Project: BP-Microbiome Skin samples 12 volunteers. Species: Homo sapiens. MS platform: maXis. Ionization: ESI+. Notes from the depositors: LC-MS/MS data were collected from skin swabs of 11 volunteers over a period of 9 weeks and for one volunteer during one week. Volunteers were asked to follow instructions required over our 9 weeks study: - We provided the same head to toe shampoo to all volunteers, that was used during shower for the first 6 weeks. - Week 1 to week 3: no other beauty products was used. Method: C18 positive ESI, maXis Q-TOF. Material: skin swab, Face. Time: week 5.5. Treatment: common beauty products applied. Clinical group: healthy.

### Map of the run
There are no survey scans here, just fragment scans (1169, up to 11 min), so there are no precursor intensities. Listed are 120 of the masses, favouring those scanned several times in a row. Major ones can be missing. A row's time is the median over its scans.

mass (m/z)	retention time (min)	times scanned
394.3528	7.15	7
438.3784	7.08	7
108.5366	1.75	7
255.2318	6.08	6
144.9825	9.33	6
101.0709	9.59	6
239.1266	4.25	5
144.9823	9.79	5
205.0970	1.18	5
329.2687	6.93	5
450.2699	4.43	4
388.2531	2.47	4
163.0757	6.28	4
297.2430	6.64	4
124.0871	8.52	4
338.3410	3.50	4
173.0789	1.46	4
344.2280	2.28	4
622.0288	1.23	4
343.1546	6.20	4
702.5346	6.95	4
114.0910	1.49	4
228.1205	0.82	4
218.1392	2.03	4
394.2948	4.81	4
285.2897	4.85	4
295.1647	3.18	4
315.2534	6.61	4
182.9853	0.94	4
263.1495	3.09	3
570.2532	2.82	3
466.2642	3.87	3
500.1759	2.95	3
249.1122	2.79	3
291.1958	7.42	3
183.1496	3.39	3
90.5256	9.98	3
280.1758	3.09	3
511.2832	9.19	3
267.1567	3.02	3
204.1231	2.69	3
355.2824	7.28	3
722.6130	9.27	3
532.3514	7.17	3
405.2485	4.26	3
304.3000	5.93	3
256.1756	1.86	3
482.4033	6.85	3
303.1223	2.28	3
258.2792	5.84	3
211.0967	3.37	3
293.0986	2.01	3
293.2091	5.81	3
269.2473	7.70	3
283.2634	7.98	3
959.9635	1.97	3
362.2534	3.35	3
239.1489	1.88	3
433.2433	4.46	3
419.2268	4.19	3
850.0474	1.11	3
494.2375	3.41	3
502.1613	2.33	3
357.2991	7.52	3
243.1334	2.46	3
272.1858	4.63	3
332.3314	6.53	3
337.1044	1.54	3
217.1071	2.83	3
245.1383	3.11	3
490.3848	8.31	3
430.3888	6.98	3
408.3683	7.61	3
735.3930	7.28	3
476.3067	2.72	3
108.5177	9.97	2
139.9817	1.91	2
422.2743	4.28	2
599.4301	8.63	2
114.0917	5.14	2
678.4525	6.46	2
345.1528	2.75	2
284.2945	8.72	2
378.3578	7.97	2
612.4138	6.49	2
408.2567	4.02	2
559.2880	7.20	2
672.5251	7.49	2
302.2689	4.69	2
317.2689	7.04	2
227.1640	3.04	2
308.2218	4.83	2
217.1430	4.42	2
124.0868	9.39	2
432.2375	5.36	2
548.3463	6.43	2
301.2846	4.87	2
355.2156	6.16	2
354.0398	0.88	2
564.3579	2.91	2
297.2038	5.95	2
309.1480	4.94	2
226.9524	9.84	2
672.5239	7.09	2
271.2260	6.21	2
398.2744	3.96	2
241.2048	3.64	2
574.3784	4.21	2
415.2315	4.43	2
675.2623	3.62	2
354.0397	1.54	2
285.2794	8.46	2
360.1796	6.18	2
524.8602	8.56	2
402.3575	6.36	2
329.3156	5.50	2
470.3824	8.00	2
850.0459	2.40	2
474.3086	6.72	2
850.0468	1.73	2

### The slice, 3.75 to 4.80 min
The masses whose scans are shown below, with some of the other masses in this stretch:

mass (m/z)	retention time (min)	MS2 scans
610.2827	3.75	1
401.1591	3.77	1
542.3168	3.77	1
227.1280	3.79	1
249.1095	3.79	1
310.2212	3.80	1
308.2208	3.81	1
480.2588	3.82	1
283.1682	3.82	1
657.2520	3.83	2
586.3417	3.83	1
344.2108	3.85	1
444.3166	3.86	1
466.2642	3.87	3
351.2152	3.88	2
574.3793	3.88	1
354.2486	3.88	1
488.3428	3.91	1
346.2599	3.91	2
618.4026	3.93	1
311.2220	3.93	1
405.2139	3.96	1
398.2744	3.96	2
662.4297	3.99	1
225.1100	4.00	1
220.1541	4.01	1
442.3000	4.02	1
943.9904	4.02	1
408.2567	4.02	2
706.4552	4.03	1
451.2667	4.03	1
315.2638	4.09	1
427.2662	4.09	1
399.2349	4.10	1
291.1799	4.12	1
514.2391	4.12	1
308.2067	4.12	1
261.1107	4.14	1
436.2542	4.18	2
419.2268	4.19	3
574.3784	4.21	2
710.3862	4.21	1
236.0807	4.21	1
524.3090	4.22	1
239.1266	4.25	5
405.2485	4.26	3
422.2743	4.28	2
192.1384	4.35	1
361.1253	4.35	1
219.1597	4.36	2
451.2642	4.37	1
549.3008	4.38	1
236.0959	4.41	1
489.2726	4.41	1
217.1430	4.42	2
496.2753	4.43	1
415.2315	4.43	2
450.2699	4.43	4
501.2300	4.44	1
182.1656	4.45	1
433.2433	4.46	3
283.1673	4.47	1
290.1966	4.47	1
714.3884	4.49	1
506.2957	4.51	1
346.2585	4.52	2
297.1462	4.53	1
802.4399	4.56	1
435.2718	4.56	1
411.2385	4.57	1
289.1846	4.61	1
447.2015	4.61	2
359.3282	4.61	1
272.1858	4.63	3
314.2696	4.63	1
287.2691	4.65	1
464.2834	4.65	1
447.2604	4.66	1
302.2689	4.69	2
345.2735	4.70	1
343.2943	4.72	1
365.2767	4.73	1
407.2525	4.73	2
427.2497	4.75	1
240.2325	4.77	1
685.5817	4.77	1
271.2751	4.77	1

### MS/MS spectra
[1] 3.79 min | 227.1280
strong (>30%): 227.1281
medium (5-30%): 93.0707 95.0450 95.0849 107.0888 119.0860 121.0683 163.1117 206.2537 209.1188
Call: Losses from the precursor: CH2O2 + H2O to 163.1117, C5H8O4 to 95.0849. The ion is C12H19O4+.

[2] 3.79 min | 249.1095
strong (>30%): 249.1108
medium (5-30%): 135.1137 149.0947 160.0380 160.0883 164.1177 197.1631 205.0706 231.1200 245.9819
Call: The ion is C12H18NaO4+. Another ion of the same compound would help confirm this.

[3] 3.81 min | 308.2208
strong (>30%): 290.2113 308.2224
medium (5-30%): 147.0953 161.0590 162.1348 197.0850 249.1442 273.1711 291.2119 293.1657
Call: Losses from the precursor: H2O to 290.2113. Tentative composition C18H30NO3+. This scan alone may not settle the call.

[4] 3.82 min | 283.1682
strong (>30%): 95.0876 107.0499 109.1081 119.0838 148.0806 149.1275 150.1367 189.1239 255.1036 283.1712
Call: Tentative composition C19H23O2+. This scan alone may not settle the call. Much of the strong signal is not assigned to this ion.

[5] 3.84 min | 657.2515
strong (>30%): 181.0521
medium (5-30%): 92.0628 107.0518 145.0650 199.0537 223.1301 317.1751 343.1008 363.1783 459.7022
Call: Tentative composition C34H41O13+. Another ion of the same compound would help confirm this. Much of the strong signal is not assigned to this ion.

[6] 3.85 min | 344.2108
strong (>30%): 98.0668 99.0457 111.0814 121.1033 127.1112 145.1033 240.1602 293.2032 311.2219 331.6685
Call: Fragments with one fitting formula: 111.0814 C7H11O+. No formula scored well. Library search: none.

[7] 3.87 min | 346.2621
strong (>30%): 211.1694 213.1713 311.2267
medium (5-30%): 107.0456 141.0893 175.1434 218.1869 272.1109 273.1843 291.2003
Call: Losses from the precursor: H2O + NH3 to 311.2267. Tentative composition C18H36NO5+. This scan alone may not settle the call. Much of the strong signal is not assigned to this ion.

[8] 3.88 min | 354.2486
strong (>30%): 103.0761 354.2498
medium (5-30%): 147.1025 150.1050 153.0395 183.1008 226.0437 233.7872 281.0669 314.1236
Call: Tentative composition C16H36NO7+. This spectrum alone may not be enough to confirm it. Confidence 0.68.

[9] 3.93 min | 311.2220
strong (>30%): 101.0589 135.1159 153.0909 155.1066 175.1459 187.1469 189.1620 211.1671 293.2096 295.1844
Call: Losses from the precursor: H2O to 293.2096. Peaks explained: 293.2096 C18H29O3+, 211.1671 C13H23O2+, 155.1066 C9H15O2+, 153.0909 C9H13O2+. Tentative composition C18H31O4+. Much of the strong signal is not assigned to this ion.

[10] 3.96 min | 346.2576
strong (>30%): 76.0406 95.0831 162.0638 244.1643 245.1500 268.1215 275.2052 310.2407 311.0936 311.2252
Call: Tentative composition C18H36NO5+. This scan alone may not settle the call. Much of the strong signal is not assigned to this ion.

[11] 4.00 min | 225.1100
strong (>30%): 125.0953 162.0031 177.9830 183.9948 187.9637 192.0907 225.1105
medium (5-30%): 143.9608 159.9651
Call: The ion is C10H18NaO4+. Another ion of the same compound would help confirm this. Much of the strong signal is not assigned to this ion.

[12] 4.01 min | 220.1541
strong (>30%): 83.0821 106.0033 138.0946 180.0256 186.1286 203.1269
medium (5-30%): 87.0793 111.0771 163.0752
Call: Losses from the precursor: NH3 to 203.1269. The ion is C10H22NO4+. This scan alone may not settle the call. Much of the strong signal is not assigned to this ion.

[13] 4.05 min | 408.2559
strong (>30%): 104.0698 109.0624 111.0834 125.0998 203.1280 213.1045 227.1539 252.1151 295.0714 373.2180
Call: Losses from the precursor: H2O + NH3 to 373.2180. Tentative composition C20H36F2NO5+. Another ion of the same compound would help confirm this. Much of the strong signal is not assigned to this ion.

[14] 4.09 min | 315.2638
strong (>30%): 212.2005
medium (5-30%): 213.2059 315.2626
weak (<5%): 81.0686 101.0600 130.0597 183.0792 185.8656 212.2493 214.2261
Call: The ion is C17H35N2O3+. This scan alone may not settle the call. Confidence 0.97.
Structure candidates for C17H34N2O3 [M+H]+, most likely first:
2-[3-(decanoylamino)propyl-dimethylazaniumyl]acetate, CCCCCCCCCC(=O)NCCC[N+](C)(C)CC(=O)[O-], p=0.47
other, p=0.53

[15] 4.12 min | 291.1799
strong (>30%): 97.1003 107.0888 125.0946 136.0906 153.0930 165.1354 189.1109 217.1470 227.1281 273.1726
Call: Tentative composition C14H27O6+. Much of the strong signal is not assigned to this ion.

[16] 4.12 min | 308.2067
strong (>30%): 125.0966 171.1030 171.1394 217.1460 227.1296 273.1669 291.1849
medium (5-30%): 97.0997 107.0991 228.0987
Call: Tentative composition C14H30NO6+.

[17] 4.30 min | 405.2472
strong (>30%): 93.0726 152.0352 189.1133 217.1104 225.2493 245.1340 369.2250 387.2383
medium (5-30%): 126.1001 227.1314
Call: Losses from the precursor: H2O to 387.2383, 2 H2O to 369.2250. Tentative composition C21H35F2O5+. This scan alone may not settle the call. Much of the strong signal is not assigned to this ion.

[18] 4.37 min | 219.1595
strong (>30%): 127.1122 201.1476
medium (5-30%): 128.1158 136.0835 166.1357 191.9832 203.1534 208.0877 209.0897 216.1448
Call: Losses from the precursor: H2O to 201.1476. Fragments: 201.1476 C11H21O3+, 127.1122 C8H15O+. Tentatively the lipid MG 8:0 (C11H22O4, [M+H]+). Confidence 0.67.

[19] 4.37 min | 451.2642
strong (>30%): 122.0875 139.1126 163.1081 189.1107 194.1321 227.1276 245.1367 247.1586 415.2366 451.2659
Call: Fragments with one fitting formula: 139.1126 C9H15O+. No formula scored well. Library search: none.

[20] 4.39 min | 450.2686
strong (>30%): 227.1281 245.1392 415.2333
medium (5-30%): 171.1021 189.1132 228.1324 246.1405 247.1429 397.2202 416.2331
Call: Losses from the precursor: H2O + NH3 to 415.2333. Peaks explained: 415.2333 C21H35O8+, 397.2202 C21H33O7+, 245.1392 C12H21O5+, 227.1281 C12H19O4+. Tentative composition C21H40NO9+.

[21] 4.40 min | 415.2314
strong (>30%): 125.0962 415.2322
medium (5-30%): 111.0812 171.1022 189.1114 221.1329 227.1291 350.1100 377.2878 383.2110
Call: Tentative composition C21H35O8+. Another ion of the same compound would help confirm this.

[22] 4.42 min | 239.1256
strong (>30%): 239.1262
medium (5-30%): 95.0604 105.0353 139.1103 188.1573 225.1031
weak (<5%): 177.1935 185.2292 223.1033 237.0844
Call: Tentative composition C13H19O4+. This scan alone may not settle the call.

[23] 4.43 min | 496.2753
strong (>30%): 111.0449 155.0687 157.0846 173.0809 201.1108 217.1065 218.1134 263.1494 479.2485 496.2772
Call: Losses from the precursor: NH3 to 479.2485. Fragments with one fitting formula: 111.0449 C6H7O2+. No formula scored well. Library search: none.

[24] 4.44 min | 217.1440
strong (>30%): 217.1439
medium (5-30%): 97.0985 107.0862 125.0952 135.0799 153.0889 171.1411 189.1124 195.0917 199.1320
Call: Losses from the precursor: H2O to 199.1320, C2H4 to 189.1124. Ion C11H21O4+, likely [M+H]+ of C11H20O4; structure open.

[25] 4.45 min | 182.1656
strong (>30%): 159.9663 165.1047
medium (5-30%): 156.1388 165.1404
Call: Tentative composition C10H20N3+. This scan alone may not settle the call. Much of the strong signal is not assigned to this ion.

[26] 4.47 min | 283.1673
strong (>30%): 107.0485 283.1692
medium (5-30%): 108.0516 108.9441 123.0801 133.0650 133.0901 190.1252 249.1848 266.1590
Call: The ion is C19H23O2+. This scan alone may not settle the call. Confidence 0.91.

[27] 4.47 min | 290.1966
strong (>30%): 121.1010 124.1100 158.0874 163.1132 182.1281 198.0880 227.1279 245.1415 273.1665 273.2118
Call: Tentative composition C14H28NO5+. This scan alone may not settle the call. Much of the strong signal is not assigned to this ion.

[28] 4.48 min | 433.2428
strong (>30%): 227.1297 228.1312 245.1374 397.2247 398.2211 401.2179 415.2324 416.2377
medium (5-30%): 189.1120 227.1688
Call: Losses from the precursor: H2O to 415.2324, CH4O to 401.2179. Tentative composition C21H37O9+. This scan alone may not settle the call.

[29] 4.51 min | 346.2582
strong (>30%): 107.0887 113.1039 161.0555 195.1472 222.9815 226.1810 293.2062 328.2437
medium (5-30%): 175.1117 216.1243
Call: Tentative composition C18H36NO5+. This scan alone may not settle the call. Much of the strong signal is not assigned to this ion.

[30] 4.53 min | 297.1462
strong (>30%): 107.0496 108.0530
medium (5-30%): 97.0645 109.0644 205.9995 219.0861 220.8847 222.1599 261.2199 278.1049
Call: Tentative composition C19H21O3+. This scan alone may not settle the call. Much of the strong signal is not assigned to this ion.

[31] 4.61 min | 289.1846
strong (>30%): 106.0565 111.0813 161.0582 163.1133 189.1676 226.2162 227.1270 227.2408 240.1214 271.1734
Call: Losses from the precursor: H2O to 271.1734. Fragments with one fitting formula: 111.0813 C7H11O+. No formula scored well. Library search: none.

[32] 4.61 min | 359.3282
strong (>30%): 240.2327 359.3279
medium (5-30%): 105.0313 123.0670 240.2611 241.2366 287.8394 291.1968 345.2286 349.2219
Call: The ion is C20H43N2O3+. This scan alone may not settle the call. Much of the strong signal is not assigned to this ion.

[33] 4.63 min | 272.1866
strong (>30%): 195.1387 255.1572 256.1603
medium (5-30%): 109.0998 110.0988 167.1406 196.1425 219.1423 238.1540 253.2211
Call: Tentative composition C14H26NO4+. This scan alone may not settle the call. Confidence 0.80.

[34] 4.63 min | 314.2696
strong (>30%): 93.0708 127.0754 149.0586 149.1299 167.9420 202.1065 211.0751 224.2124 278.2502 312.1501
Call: Peaks explained: 127.0754 C7H11O2+, 93.0708 C7H9+. Tentative composition C18H36NO3+. Much of the strong signal is not assigned to this ion.

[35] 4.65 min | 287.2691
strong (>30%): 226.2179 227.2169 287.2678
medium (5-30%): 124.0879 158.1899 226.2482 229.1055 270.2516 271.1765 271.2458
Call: Tentative composition C16H35N2O2+. This scan alone may not settle the call. Much of the strong signal is not assigned to this ion.

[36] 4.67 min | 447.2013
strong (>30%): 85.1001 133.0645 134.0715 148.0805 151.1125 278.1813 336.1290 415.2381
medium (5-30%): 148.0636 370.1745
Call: Tentative composition C24H31O8+. This scan alone may not settle the call. Much of the strong signal is not assigned to this ion.

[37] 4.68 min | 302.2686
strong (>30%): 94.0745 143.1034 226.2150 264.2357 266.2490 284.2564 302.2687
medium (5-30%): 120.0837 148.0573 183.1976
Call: Losses from the precursor: H2O to 284.2564, 2 H2O to 266.2490. Tentative composition C17H36NO3+.

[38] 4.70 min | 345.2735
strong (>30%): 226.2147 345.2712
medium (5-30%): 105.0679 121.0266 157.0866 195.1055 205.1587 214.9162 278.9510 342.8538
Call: Fragments: 226.2147 C14H28NO+, 157.0866 C8H13O3+. [M+H]+ of C18H36N2O4; a weak lead is CCCCCCCCCCCC(=O)NCCN(CCO)CC(=O)O or something close to it. Much of the strong signal is not assigned to this ion.

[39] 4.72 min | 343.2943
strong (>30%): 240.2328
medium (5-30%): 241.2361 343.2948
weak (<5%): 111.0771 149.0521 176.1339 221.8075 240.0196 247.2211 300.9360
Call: The ion is C19H39N2O3+. This scan alone may not settle the call. Confidence 0.97.

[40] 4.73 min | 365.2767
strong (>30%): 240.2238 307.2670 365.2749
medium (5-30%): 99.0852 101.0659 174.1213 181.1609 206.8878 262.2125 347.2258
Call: Tentative composition C19H38N2NaO3+. This scan alone may not settle the call. Much of the strong signal is not assigned to this ion.

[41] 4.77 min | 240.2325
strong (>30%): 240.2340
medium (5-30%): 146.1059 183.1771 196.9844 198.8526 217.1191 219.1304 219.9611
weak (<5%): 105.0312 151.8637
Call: Tentative composition C15H30NO+. Possibly formed in the source.

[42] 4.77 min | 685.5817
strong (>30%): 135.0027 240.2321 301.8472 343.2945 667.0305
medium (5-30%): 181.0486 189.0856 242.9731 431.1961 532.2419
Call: The ion is C38H77N4O6+. This scan alone may not settle the call.

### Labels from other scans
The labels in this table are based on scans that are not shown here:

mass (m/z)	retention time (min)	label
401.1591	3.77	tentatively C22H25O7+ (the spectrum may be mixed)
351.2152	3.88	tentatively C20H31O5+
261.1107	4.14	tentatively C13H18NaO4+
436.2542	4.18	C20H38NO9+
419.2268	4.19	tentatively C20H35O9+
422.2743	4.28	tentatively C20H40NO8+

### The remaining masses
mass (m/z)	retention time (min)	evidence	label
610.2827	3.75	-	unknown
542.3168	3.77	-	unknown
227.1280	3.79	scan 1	probably C12H19O4+
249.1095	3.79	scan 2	probably C12H18NaO4+
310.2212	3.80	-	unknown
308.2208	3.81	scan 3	tentatively C18H30NO3+
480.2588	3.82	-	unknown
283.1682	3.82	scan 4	tentatively C19H23O2+ (the spectrum may be mixed)
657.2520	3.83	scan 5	tentatively C34H41O13+ (the spectrum may be mixed)
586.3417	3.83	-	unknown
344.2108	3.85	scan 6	unknown
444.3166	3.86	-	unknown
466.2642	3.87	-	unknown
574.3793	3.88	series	probably a PEG-type polymer or detergent, one of a series with steps of C2H4O
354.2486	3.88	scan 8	tentatively C16H36NO7+
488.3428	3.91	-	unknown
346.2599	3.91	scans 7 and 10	tentatively C18H36NO5+ (the spectrum may be mixed)
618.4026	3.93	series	probably a PEG-type polymer or detergent, one of a series with steps of C2H4O
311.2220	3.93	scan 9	tentatively C18H31O4+ (the spectrum may be mixed)
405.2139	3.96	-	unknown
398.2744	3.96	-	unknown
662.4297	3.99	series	probably a PEG-type polymer or detergent, one of a series with steps of C2H4O
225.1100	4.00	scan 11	probably C10H18NaO4+ (the spectrum may be mixed)
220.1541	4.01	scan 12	probably C10H22NO4+ (the spectrum may be mixed)
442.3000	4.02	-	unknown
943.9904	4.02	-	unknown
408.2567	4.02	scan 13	tentatively C20H36F2NO5+ (the spectrum may be mixed)
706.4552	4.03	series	probably a PEG-type polymer or detergent, one of a series with steps of C2H4O
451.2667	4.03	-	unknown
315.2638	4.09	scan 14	probably C17H35N2O3+
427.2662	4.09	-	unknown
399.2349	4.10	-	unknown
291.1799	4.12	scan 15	tentatively C14H27O6+ (the spectrum may be mixed)
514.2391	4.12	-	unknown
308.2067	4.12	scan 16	tentatively C14H30NO6+
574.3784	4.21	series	probably a PEG-type polymer or detergent, one of a series with steps of C2H4O
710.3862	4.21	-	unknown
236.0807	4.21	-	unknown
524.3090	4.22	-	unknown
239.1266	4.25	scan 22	tentatively C13H19O4+
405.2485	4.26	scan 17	tentatively C21H35F2O5+ (the spectrum may be mixed)
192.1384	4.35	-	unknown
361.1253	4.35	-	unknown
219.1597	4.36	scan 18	tentatively MG 8:0, C11H22O4 [M+H]+
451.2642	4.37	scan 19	unknown
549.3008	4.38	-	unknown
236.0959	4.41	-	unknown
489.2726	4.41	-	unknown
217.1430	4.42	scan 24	probably C11H20O4 [M+H]+
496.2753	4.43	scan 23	unknown
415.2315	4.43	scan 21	tentatively C21H35O8+
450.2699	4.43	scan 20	tentatively C21H40NO9+
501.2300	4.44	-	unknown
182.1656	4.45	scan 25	tentatively C10H20N3+ (the spectrum may be mixed)
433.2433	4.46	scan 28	tentatively C21H37O9+
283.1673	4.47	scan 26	probably C19H23O2+
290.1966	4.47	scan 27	tentatively C14H28NO5+ (the spectrum may be mixed)
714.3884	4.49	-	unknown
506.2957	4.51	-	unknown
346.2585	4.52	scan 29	tentatively C18H36NO5+ (the spectrum may be mixed)
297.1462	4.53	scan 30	tentatively C19H21O3+ (the spectrum may be mixed)
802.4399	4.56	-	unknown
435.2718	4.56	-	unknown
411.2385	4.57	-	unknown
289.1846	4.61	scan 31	unknown
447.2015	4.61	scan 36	tentatively C24H31O8+ (the spectrum may be mixed)
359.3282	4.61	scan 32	probably C20H43N2O3+ (the spectrum may be mixed)
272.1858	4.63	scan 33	tentatively C14H26NO4+
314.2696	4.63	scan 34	tentatively C18H36NO3+ (the spectrum may be mixed)
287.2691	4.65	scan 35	tentatively C16H35N2O2+ (the spectrum may be mixed)
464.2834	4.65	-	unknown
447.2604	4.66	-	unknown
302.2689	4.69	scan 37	tentatively C17H36NO3+
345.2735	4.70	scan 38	tentatively CCCCCCCCCCCC(=O)NCCN(CCO)CC(=O)O or an isomer, C18H36N2O4 [M+H]+ (the spectrum may be mixed), usually a lab contaminant
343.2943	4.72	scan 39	probably C19H39N2O3+
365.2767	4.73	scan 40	tentatively C19H38N2NaO3+ (the spectrum may be mixed)
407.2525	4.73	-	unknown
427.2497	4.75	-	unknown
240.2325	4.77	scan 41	tentatively C15H30NO+
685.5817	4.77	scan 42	probably C38H77N4O6+
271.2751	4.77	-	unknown